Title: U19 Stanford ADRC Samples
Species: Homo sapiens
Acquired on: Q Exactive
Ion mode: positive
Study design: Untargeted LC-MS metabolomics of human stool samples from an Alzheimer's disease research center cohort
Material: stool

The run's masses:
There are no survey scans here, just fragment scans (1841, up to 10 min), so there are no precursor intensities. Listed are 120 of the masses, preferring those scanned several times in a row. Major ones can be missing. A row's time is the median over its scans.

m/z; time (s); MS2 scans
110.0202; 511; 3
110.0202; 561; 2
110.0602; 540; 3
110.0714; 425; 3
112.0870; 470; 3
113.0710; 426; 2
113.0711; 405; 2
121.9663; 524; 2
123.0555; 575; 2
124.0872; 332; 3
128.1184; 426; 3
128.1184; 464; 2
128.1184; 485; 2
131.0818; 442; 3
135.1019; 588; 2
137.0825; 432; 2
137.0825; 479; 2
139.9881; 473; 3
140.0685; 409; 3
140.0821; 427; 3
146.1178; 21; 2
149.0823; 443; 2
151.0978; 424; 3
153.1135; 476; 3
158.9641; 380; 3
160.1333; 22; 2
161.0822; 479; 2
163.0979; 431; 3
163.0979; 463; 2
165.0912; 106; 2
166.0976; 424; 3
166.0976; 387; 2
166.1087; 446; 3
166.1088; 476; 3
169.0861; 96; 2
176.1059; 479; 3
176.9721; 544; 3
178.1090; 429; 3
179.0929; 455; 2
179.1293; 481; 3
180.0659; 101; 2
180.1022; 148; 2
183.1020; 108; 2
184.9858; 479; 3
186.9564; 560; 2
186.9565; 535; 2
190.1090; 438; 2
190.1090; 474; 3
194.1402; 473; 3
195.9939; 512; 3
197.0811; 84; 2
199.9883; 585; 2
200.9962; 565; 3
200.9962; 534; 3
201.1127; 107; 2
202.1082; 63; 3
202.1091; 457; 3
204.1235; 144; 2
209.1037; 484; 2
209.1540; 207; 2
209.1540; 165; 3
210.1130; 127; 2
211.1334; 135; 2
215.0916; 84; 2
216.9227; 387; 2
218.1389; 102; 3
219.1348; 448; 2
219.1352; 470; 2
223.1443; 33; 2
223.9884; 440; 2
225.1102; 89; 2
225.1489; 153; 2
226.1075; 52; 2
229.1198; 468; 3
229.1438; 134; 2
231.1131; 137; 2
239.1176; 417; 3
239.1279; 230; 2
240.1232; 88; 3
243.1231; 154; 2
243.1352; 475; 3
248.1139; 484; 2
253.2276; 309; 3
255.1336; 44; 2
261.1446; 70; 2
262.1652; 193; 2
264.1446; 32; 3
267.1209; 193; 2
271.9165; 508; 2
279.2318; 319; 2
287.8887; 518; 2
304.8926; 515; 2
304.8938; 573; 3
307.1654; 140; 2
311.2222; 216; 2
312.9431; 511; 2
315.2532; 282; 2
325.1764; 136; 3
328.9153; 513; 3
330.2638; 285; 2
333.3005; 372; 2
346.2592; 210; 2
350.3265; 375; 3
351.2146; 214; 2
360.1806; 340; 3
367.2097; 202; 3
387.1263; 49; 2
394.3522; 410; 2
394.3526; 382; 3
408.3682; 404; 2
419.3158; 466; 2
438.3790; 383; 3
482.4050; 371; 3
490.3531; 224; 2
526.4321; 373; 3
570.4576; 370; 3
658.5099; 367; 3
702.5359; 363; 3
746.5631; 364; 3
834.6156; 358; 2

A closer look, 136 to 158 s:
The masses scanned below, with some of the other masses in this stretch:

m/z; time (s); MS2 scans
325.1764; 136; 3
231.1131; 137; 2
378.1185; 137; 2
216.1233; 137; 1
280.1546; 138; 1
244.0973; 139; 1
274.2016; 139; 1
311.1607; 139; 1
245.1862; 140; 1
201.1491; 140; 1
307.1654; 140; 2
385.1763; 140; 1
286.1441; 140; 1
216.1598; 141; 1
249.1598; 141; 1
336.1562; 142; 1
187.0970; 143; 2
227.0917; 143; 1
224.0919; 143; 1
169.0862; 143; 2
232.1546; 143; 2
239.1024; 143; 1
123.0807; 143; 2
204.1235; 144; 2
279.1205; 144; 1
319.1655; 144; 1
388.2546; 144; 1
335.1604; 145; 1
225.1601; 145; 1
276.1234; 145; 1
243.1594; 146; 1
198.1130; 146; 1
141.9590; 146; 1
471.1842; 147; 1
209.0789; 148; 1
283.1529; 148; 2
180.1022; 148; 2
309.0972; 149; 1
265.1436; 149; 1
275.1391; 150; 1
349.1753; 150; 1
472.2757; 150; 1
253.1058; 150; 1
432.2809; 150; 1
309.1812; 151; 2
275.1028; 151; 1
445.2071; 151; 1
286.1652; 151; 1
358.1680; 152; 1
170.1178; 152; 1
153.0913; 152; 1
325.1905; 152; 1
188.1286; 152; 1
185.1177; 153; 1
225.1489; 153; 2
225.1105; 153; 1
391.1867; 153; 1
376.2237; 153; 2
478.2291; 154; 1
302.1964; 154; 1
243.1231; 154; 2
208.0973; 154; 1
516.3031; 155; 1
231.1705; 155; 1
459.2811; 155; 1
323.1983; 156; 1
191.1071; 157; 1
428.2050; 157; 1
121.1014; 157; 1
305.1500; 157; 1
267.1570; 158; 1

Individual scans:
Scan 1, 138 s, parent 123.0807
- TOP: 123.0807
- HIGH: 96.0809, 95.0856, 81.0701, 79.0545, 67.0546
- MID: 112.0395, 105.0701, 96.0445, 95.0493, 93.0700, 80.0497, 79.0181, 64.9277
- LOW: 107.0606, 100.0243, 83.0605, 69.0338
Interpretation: Likely formula C8H10O ([M+H]+, ion C8H11O+).
Fragment ions: 67.0546: C5H7+ loss of C3H4O; 69.0338: C4H5O+ loss of C4H6; 79.0181: C5H3O+ loss of C3H8; 79.0545: C6H7+ loss of C2H4O; 81.0701: C6H9+ loss of C2H2O; 93.0700: C7H9+ loss of CH2O; 95.0493: C6H7O+ loss of C2H4; 95.0856: C7H11+ loss of CO; 105.0701: C8H9+ loss of H2O; 123.0807: C8H11O+ precursor

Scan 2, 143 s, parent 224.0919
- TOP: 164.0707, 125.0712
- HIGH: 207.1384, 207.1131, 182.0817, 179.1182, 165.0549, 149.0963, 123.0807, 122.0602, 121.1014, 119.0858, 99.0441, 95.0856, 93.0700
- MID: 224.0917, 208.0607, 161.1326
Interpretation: Likely formula C11H13NO4 ([M+H]+, ion C11H14NO4+).
Fragment ions: 93.0700: C7H9+ loss of C4H5NO4; 95.0856: C7H11+ loss of C4H3NO4; 99.0441: C5H7O2+ loss of C6H7NO2; 119.0858: C9H11+ loss of C2H3NO4; 121.1014: C9H13+ loss of C2HNO4; 122.0602: C7H8NO+ loss of C4H6O3; 123.0807: C8H11O+ loss of C3H3NO3; 149.0963: C10H13O+ loss of CHNO3; 164.0707: C9H10NO2+ loss of C2H4O2; 165.0549: C9H9O3+ loss of C2H5NO; 182.0817: C9H12NO3+ loss of C2H2O; 208.0607: C10H10NO4+ loss of CH4; 224.0917: C11H14NO4+ precursor

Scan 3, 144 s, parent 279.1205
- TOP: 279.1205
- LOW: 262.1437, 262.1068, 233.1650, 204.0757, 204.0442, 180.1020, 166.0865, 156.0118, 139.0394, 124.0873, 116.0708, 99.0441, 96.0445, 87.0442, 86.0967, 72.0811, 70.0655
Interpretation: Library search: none. Formula: undetermined. Small ions: 139.0394 C7H7O3+, 124.0873 C6H10N3+, 116.0708 C5H10NO2+, 99.0441 C5H7O2+, 96.0445 C5H6NO+, 87.0442 C4H7O2+, 86.0967 C5H12N+, 72.0811 C4H10N+, 70.0655 C4H8N+.

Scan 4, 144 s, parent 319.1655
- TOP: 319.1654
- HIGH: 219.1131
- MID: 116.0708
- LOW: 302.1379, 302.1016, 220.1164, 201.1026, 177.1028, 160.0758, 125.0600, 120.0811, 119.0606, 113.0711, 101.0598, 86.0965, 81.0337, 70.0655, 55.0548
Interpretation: Ion formula probably C17H23N2O4+. The call may need more than this one scan.
Fragment ions: 55.0548: C4H7+; 70.0655: C4H8N+; 81.0337: C5H5O+; 86.0965: C5H12N+; 101.0598: C5H9O2+; 113.0711: C5H9N2O+; 116.0708: C5H10NO2+; 119.0606: C7H7N2+; 120.0811: C8H10N+ loss of C9H13NO4; 125.0600: C7H9O2+ loss of C10H14N2O2; 160.0758: C10H10NO+ loss of C7H13NO3; 177.1028: C10H13N2O+ loss of C7H10O3; 201.1026: C12H13N2O+ loss of C5H10O3; 219.1131: C12H15N2O2+ loss of C5H8O2; 302.1379: C17H20NO4+ loss of NH3; 319.1654: C17H23N2O4+ precursor

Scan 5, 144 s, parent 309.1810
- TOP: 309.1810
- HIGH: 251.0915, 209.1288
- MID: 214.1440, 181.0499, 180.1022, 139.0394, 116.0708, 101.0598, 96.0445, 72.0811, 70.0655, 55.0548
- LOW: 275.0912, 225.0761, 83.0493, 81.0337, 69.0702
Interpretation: Ion formula C16H25N2O4+; adduct and structure open. A better scan would help confirm this.
Fragment ions: 55.0548: C4H7+; 69.0702: C5H9+; 70.0655: C4H8N+; 72.0811: C4H10N+; 81.0337: C5H5O+; 83.0493: C5H7O+; 96.0445: C5H6NO+; 101.0598: C5H9O2+; 116.0708: C5H10NO2+ loss of C11H15NO2; 139.0394: C7H7O3+ loss of C9H18N2O; 180.1022: C10H14NO2+ loss of C6H11NO2; 181.0499: C9H9O4+ loss of C7H16N2; 209.1288: C11H17N2O2+ loss of C5H8O2; 214.1440: C11H20NO3+ loss of C5H5NO; 309.1810: C16H25N2O4+ precursor

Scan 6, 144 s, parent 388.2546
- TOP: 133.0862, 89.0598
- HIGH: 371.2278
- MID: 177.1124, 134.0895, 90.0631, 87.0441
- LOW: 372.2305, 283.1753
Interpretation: Likely Octaethylene glycol, OCCOCCOCCOCCOCCOCCOCCOCCO (C16H34O9, [M+NH4]+). Likely class: Organooxygen compounds.
Fragment ions: 87.0441: C4H7O2+; 89.0598: C4H9O2+; 133.0862: C6H13O3+; 177.1124: C8H17O4+; 371.2278: C16H35O9+ loss of NH3
Possible structures for C16H34O9 [M+NH4]+ (probability): 0.90 Octaethylene glycol, OCCOCCOCCOCCOCCOCCOCCOCCO; 0.10 something else

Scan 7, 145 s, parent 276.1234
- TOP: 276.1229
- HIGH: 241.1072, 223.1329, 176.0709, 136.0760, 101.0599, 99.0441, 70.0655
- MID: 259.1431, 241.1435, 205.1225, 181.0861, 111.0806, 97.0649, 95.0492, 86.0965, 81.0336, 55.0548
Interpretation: Ion formula C15H18NO4+; adduct and structure open.
Fragment ions: 55.0548: C4H7+; 70.0655: C4H8N+; 81.0336: C5H5O+ loss of C10H13NO3; 86.0965: C5H12N+ loss of C10H6O4; 95.0492: C6H7O+ loss of C9H11NO3; 97.0649: C6H9O+ loss of C9H9NO3; 99.0441: C5H7O2+ loss of C10H11NO2; 101.0599: C5H9O2+ loss of C10H9NO2; 111.0806: C7H11O+ loss of C8H7NO3; 136.0760: C8H10NO+ loss of C7H8O3; 176.0709: C10H10NO2+ loss of C5H8O2; 181.0861: C10H13O3+ loss of C5H5NO; 205.1225: C13H17O2+ loss of C2HNO2; 276.1229: C15H18NO4+ precursor

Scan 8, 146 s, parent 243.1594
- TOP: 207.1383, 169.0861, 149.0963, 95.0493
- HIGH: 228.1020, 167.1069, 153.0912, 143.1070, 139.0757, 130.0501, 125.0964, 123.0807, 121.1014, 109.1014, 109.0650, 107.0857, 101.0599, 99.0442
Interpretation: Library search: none. Formula: undetermined. Mass differences fit 2 H2O to 207.1383. Small ions: 143.1070 C8H15O2+, 125.0964 C8H13O+, 123.0807 C8H11O+, 121.1014 C9H13+, 109.1014 C8H13+, 109.0650 C7H9O+, 107.0857 C8H11+, 101.0599 C5H9O2+, 99.0442 C5H7O2+, 95.0493 C6H7O+.

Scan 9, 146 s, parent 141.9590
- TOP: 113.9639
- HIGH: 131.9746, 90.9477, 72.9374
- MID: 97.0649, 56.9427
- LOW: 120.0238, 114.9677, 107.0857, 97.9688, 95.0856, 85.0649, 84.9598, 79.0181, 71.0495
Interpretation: Reads as inorganic or metal-containing ion.

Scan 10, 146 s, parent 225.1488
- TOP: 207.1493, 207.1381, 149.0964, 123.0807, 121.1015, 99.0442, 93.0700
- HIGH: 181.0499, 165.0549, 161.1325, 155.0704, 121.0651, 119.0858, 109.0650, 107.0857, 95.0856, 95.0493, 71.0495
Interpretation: Likely formula C13H20O3 ([M+H]+, ion C13H21O3+).
Fragment ions: 71.0495: C4H7O+ loss of C9H14O2; 93.0700: C7H9+ loss of C6H12O3; 95.0493: C6H7O+ loss of C7H14O2; 95.0856: C7H11+ loss of C6H10O3; 99.0442: C5H7O2+ loss of C8H14O; 107.0857: C8H11+ loss of C5H10O3; 109.0650: C7H9O+ loss of C6H12O2; 119.0858: C9H11+ loss of C4H10O3; 121.0651: C8H9O+ loss of C5H12O2; 121.1015: C9H13+ loss of C4H8O3; 123.0807: C8H11O+ loss of C5H10O2; 149.0964: C10H13O+ loss of C3H8O2; 155.0704: C8H11O3+ loss of C5H10; 161.1325: C12H17+ loss of CH2O2 + H2O; 207.1381: C13H19O2+ loss of H2O

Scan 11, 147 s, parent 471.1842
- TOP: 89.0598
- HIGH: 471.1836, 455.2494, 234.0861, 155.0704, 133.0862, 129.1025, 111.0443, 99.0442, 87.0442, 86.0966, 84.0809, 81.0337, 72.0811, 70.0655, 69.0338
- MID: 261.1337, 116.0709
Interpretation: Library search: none. Tentative formulas, best first: C18H27N6O9+, score 0.13. Small ions: 155.0704 C8H11O3+, 133.0862 C6H13O3+, 129.1025 C6H13N2O+, 116.0709 C5H10NO2+, 111.0443 C6H7O2+, 99.0442 C5H7O2+, 89.0598 C4H9O2+, 87.0442 C4H7O2+, 86.0966 C5H12N+, 84.0809 C5H10N+, 81.0337 C5H5O+, 72.0811 C4H10N+, 70.0655 C4H8N+, 69.0338 C4H5O+.

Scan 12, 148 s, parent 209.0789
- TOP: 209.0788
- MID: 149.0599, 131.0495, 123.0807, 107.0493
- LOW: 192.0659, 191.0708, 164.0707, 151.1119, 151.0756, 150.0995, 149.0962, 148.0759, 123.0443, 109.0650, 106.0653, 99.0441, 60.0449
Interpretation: Likely formula C9H14O4 ([M+Na]+, ion C9H14NaO4+). Another ion of the same compound would help confirm this.
Fragment ions: 99.0441: C5H7O2+ loss of C4H7NaO2; 107.0493: C7H7O+; 109.0650: C7H9O+ loss of C2H5NaO3; 123.0443: C7H7O2+; 123.0807: C8H11O+ loss of CH3NaO3; 131.0495: C9H7O+; 149.0599: C9H9O2+; 151.0756: C9H11O2+; 209.0788: C9H14NaO4+ precursor

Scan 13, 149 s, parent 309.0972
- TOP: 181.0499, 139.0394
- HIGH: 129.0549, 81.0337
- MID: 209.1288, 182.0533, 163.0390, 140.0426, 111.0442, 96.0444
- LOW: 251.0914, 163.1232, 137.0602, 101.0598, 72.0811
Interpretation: Ion formula probably C15H17O7+.
Fragment ions: 81.0337: C5H5O+; 111.0442: C6H7O2+ loss of C9H10O5; 129.0549: C6H9O3+ loss of C9H8O4; 139.0394: C7H7O3+ loss of C8H10O4; 163.0390: C9H7O3+ loss of C6H10O4; 181.0499: C9H9O4+ loss of C6H8O3

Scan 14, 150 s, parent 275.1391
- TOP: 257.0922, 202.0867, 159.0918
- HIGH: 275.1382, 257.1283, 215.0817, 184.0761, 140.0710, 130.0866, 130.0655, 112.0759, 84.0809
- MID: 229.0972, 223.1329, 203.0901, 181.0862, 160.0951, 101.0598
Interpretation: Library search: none. Formula: undetermined. Mass differences fit H2O to 257.1283, C2H6O to 229.0972, C3H9NO2 to 184.0761. Small ions: 159.0918 C10H11N2+, 140.0710 C7H10NO2+, 130.0866 C6H12NO2+, 130.0655 C9H8N+, 112.0759 C6H10NO+, 101.0598 C5H9O2+, 84.0809 C5H10N+.

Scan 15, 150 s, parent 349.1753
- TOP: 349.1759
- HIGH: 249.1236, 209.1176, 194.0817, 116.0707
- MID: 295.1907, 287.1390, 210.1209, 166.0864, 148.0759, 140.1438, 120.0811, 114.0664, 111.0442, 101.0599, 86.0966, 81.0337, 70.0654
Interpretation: Ion formula probably C18H25N2O5+. A better scan would help confirm this.
Fragment ions: 70.0654: C4H8N+; 81.0337: C5H5O+; 86.0966: C5H12N+; 101.0599: C5H9O2+; 111.0442: C6H7O2+; 116.0707: C5H10NO2+; 120.0811: C8H10N+; 140.1438: C9H18N+; 148.0759: C9H10NO+; 166.0864: C9H12NO2+ loss of C9H13NO3; 194.0817: C10H12NO3+ loss of C8H13NO2; 209.1176: C12H17O3+ loss of C6H8N2O2; 249.1236: C13H17N2O3+ loss of C5H8O2; 287.1390: C16H19N2O3+ loss of C2H6O2; 349.1759: C18H25N2O5+ precursor

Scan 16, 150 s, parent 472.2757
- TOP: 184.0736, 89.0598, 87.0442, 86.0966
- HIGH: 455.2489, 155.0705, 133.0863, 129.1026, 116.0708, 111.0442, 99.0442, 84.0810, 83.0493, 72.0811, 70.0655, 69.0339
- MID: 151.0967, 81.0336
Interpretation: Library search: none. Tentative formulas, best first: C20H42NO11+, score 0.76. If C20H42NO11+: assigned ions: 455.2489 C20H39O11+, 155.0705 C8H11O3+, 151.0967 C6H15O4+, 133.0863 C6H13O3+, 111.0442 C6H7O2+, 99.0442 C5H7O2+, 89.0598 C4H9O2+, 87.0442 C4H7O2+, 83.0493 C5H7O+, 81.0336 C5H5O+, 69.0339 C4H5O+. Mass differences fit NH3 to 455.2489.

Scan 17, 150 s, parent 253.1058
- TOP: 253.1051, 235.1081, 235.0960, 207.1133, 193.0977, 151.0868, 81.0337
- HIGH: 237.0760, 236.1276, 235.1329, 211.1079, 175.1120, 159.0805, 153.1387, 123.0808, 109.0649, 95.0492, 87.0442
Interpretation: Ion formula probably C11H18NaO5+. Another ion of the same compound would help confirm this.

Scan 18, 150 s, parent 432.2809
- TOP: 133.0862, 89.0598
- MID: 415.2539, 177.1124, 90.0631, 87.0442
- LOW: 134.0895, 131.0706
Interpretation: Likely Nonaethylene glycol, OCCOCCOCCOCCOCCOCCOCCOCCOCCO (C18H38O10, [M+NH4]+). Likely class: Organooxygen compounds.
Fragment ions: 87.0442: C4H7O2+; 89.0598: C4H9O2+; 133.0862: C6H13O3+; 177.1124: C8H17O4+; 415.2539: C18H39O10+ loss of NH3
Possible structures for C18H38O10 [M+NH4]+ (probability): 0.88 Nonaethylene glycol, OCCOCCOCCOCCOCCOCCOCCOCCOCCO; 0.12 something else

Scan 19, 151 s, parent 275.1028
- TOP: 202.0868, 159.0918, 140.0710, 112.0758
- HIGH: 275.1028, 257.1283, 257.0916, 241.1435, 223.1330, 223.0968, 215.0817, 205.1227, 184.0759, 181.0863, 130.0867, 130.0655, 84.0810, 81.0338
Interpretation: Best formula C14H14N2O4 as [M+H]+; not identified further.
Fragment ions: 81.0338: C5H5O+ loss of C9H10N2O3; 84.0810: C5H10N+ loss of C9H5NO4; 112.0758: C6H10NO+ loss of C8H5NO3; 130.0655: C9H8N+ loss of C5H7NO4; 140.0710: C7H10NO2+ loss of C7H5NO2; 159.0918: C10H11N2+ loss of C4H4O4; 181.0863: C10H13O3+ loss of C4H2N2O; 184.0759: C12H10NO+ loss of C2H5NO3; 202.0868: C12H12NO2+ loss of C2H3NO2; 215.0817: C12H11N2O2+ loss of C2H4O2; 257.0916: C14H13N2O3+ loss of H2O; 275.1028: C14H15N2O4+ precursor

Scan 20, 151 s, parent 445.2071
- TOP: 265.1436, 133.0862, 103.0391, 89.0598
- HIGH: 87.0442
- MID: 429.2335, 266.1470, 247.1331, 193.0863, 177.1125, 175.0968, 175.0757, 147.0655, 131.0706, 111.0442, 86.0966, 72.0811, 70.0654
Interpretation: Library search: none. Formula: undetermined. Mass differences fit C6H12O6 to 265.1436. Small ions: 147.0655 C6H11O4+, 133.0862 C6H13O3+, 131.0706 C6H11O3+, 111.0442 C6H7O2+, 103.0391 C4H7O3+, 89.0598 C4H9O2+, 87.0442 C4H7O2+, 86.0966 C5H12N+, 72.0811 C4H10N+, 70.0654 C4H8N+.

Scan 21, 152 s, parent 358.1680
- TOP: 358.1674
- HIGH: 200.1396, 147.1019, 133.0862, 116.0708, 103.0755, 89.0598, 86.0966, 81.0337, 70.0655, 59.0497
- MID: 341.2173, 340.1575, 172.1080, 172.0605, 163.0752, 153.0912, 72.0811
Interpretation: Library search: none. Formula: undetermined. Mass differences fit H2O to 340.1575. Small ions: 172.1080 C7H14N3O2+, 147.1019 C7H15O3+, 133.0862 C6H13O3+, 116.0708 C5H10NO2+, 103.0755 C5H11O2+, 89.0598 C4H9O2+, 86.0966 C5H12N+, 81.0337 C5H5O+, 72.0811 C4H10N+, 70.0655 C4H8N+, 59.0497 C3H7O+.

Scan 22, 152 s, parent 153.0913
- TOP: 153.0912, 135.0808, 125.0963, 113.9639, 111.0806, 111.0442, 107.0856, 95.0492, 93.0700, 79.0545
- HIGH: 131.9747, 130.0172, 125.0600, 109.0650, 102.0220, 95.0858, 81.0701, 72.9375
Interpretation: Ion formula C9H13O2+; adduct and structure open.
Fragment ions: 79.0545: C6H7+ loss of C3H6O2; 81.0701: C6H9+ loss of C3H4O2; 93.0700: C7H9+ loss of C2H4O2; 95.0492: C6H7O+ loss of C3H6O; 95.0858: C7H11+ loss of C2H2O2; 107.0856: C8H11+ loss of CH2O2; 109.0650: C7H9O+ loss of C2H4O; 111.0442: C6H7O2+ loss of C3H6; 111.0806: C7H11O+ loss of C2H2O; 125.0600: C7H9O2+ loss of C2H4; 125.0963: C8H13O+ loss of CO; 135.0808: C9H11O+ loss of H2O; 153.0912: C9H13O2+ precursor

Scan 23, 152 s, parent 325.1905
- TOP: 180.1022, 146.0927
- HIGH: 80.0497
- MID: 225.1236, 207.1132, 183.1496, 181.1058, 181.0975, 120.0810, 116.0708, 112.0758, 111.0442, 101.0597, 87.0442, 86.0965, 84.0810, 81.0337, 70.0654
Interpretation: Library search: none. Tentative formulas, best first: C12H29N4O4S+, score 0.20. Small ions: 146.0927 C5H12N3O2+, 120.0810 C8H10N+, 116.0708 C5H10NO2+, 112.0758 C6H10NO+, 111.0442 C6H7O2+, 101.0597 C5H9O2+, 87.0442 C4H7O2+, 86.0965 C5H12N+, 84.0810 C5H10N+, 81.0337 C5H5O+, 80.0497 C5H6N+, 70.0654 C4H8N+.

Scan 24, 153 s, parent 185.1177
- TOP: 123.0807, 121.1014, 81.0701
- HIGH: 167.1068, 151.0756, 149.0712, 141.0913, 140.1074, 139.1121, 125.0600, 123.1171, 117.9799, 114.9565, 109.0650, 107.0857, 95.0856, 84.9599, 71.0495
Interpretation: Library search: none. Formula: undetermined. Mass differences fit H2O to 167.1068, CH2O2 to 139.1121, CH2O2 + H2O to 121.1014. Small ions: 141.0913 C8H13O2+, 140.1074 C8H14NO+, 139.1121 C9H15O+, 125.0600 C7H9O2+, 123.1171 C9H15+, 123.0807 C8H11O+, 121.1014 C9H13+, 109.0650 C7H9O+, 107.0857 C8H11+, 95.0856 C7H11+, 81.0701 C6H9+, 71.0495 C4H7O+.

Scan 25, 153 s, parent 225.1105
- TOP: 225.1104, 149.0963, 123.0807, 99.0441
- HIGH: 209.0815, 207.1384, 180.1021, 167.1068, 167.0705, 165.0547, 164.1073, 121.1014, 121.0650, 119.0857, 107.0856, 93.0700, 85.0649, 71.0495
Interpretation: Ion formula probably C10H18NaO4+. The call may need more than this one scan.
Fragment ions: 71.0495: C4H7O+ loss of C6H11NaO3; 85.0649: C5H9O+ loss of C5H9NaO3; 93.0700: C7H9+; 99.0441: C5H7O2+ loss of C5H11NaO2; 107.0856: C8H11+; 119.0857: C9H11+; 121.0650: C8H9O+; 121.1014: C9H13+; 123.0807: C8H11O+; 149.0963: C10H13O+; 167.1068: C10H15O2+; 225.1104: C10H18NaO4+ precursor

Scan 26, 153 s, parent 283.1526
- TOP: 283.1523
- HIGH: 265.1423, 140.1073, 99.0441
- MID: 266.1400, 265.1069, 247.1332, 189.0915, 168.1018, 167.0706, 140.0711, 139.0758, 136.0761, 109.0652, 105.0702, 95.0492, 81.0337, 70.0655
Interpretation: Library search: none. Formula: undetermined. Mass differences fit H2O to 265.1423. Small ions: 140.1073 C8H14NO+, 139.0758 C8H11O2+, 136.0761 C8H10NO+, 109.0652 C7H9O+, 105.0702 C8H9+, 99.0441 C5H7O2+, 95.0492 C6H7O+, 81.0337 C5H5O+, 70.0655 C4H8N+.

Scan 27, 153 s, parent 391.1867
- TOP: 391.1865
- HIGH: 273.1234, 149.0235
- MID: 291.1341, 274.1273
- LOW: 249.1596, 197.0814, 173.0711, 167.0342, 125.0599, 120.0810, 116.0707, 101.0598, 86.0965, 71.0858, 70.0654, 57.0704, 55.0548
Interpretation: Ion formula probably C20H27N2O6+. Another ion of the same compound would help confirm this.
Fragment ions: 55.0548: C4H7+; 57.0704: C4H9+; 70.0654: C4H8N+; 71.0858: C5H11+; 86.0965: C5H12N+; 101.0598: C5H9O2+; 116.0707: C5H10NO2+; 120.0810: C8H10N+; 125.0599: C7H9O2+; 149.0235: C8H5O3+; 167.0342: C8H7O4+; 173.0711: C10H9N2O+; 197.0814: C10H13O4+ loss of C10H14N2O2; 249.1596: C14H21N2O2+ loss of C6H6O4; 273.1234: C15H17N2O3+ loss of C5H10O3; 291.1341: C15H19N2O4+ loss of C5H8O2; 391.1865: C20H27N2O6+ precursor

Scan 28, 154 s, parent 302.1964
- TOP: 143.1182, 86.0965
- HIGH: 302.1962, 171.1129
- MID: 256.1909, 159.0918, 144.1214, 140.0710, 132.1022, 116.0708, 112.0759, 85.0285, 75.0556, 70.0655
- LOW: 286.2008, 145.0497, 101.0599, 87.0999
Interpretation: Ion formula C15H28NO5+; adduct and structure open. A better scan would help confirm this. Some main peaks are unassigned, so the spectrum may be mixed.

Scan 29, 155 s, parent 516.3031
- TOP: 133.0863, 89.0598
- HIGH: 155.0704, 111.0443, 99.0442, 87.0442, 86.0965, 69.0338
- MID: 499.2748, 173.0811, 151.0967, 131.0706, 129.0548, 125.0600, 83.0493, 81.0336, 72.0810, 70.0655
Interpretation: Ion formula probably C22H46NO12+.
Fragment ions: 69.0338: C4H5O+; 81.0336: C5H5O+; 83.0493: C5H7O+; 87.0442: C4H7O2+; 89.0598: C4H9O2+; 99.0442: C5H7O2+; 111.0443: C6H7O2+; 125.0600: C7H9O2+; 129.0548: C6H9O3+; 131.0706: C6H11O3+; 133.0863: C6H13O3+; 151.0967: C6H15O4+; 155.0704: C8H11O3+; 173.0811: C8H13O4+; 499.2748: C22H43O12+ loss of NH3
Possible structures for C22H42O12 [M+NH4]+ (probability): 0.28 OCCOCCOCCOCCOC1COC2C(OCCOCCOCCOCCO)COC12; 0.06 O=C(CCCCC(=O)OCCOCCOCCOCCO)OCCOCCOCCOCCO; 0.03 OCCOCCOCCOCCOCCOC1COC2C(OCCOCCOCCO)COC12 (in silico); 0.63 something else

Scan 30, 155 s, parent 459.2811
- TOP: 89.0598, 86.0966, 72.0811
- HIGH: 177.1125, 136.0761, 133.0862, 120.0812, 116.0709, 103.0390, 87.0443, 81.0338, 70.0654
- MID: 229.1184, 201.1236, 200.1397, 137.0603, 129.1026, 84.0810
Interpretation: Likely formula C21H38N4O7 ([M+H]+, ion C21H39N4O7+).
Fragment ions: 70.0654: C4H8N+; 72.0811: C4H10N+; 81.0338: C5H5O+; 84.0810: C5H10N+; 86.0966: C5H12N+; 87.0443: C4H7O2+; 89.0598: C4H9O2+; 103.0390: C4H7O3+; 116.0709: C5H10NO2+; 120.0812: C8H10N+; 129.1026: C6H13N2O+; 133.0862: C6H13O3+; 136.0761: C8H10NO+; 137.0603: C8H9O2+; 177.1125: C8H17O4+; 200.1397: C9H18N3O2+; 201.1236: C9H17N2O3+; 229.1184: C10H17N2O4+

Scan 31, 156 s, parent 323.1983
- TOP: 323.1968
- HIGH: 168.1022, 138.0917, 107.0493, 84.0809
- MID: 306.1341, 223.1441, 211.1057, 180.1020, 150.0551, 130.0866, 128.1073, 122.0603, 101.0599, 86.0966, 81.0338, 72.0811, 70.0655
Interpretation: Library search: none. Formula: undetermined. Small ions: 138.0917 C8H12NO+, 130.0866 C6H12NO2+, 128.1073 C7H14NO+, 122.0603 C7H8NO+, 107.0493 C7H7O+, 101.0599 C5H9O2+, 86.0966 C5H12N+, 84.0809 C5H10N+, 81.0338 C5H5O+, 72.0811 C4H10N+, 70.0655 C4H8N+.

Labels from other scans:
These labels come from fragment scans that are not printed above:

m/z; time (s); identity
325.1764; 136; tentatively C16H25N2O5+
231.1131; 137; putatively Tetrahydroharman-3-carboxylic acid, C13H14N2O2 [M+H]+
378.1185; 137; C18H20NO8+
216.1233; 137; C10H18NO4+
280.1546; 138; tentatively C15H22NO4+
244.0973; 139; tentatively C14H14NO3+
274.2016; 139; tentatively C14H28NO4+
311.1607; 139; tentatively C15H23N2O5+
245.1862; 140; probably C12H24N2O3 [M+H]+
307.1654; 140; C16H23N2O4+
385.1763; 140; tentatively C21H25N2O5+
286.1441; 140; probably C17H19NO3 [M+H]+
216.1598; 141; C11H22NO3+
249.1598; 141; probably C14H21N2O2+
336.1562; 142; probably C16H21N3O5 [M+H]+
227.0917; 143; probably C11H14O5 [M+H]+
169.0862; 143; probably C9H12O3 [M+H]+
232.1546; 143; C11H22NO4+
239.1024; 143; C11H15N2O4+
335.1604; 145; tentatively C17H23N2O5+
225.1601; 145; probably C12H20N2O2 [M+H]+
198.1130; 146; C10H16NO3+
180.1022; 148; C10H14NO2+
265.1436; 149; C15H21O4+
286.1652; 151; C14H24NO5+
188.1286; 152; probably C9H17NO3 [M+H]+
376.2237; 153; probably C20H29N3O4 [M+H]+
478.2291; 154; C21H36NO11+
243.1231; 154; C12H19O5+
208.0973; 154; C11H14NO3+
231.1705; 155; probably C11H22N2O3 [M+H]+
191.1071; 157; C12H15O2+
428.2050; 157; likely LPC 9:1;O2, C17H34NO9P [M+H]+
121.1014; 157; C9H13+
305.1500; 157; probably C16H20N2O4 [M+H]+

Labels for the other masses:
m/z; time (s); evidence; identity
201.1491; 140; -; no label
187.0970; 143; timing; probably [M+H]+ of the molecule that gives 209.0789 (C9H14O4)
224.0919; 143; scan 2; probably C11H13NO4 [M+H]+
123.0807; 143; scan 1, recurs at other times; probably C8H10O [M+H]+ (perhaps background, or a peak's tail)
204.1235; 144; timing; probably [M+NH4]+ of the molecule that gives 209.0789 (C9H14O4)
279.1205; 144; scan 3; no label
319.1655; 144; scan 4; tentatively C17H23N2O4+
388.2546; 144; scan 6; likely Octaethylene glycol, C16H34O9 [M+NH4]+, usually a lab contaminant
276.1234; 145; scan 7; C15H18NO4+
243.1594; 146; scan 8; no label
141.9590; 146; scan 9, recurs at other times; probably an inorganic or metal-containing ion (perhaps background, or a peak's tail)
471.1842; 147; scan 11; no label
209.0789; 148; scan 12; probably C9H14O4 [M+Na]+
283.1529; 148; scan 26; no label
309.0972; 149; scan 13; tentatively C15H17O7+
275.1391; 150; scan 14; no label
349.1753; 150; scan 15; tentatively C18H25N2O5+
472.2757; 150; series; likely a PEG-type polymer or detergent, in a series 44.026 Da apart in neutral mass
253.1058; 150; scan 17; tentatively C11H18NaO5+
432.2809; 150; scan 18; likely Nonaethylene glycol, C18H38O10 [M+NH4]+, usually a lab contaminant
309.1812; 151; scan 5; probably C16H25N2O4+
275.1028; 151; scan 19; probably C14H14N2O4 [M+H]+
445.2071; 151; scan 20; no label
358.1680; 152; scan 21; no label
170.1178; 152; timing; probably [M+H-H2O]+ of the molecule that gives 188.1286 (C9H17NO3)
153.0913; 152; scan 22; C9H13O2+
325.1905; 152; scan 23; no label
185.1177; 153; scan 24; no label
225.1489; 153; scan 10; probably C13H20O3 [M+H]+
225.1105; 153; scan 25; tentatively C10H18NaO4+
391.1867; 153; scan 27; tentatively C20H27N2O6+
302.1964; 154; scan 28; probably C15H28NO5+ (the spectrum may be mixed)
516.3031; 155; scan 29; tentatively C22H46NO12+, in a PEG-type series, so probably a contaminant
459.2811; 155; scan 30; probably C21H38N4O7 [M+H]+
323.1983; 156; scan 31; no label
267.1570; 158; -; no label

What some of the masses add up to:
- At 148 s, 3 masses probably come from one molecule, C9H14O4: 209.0789 [M+Na]+, 187.0970 [M+H]+ and 204.1235 [M+NH4]+.
- At 152 s, 2 masses probably come from one molecule, C9H17NO3: 188.1286 [M+H]+ and 170.1178 [M+H-H2O]+.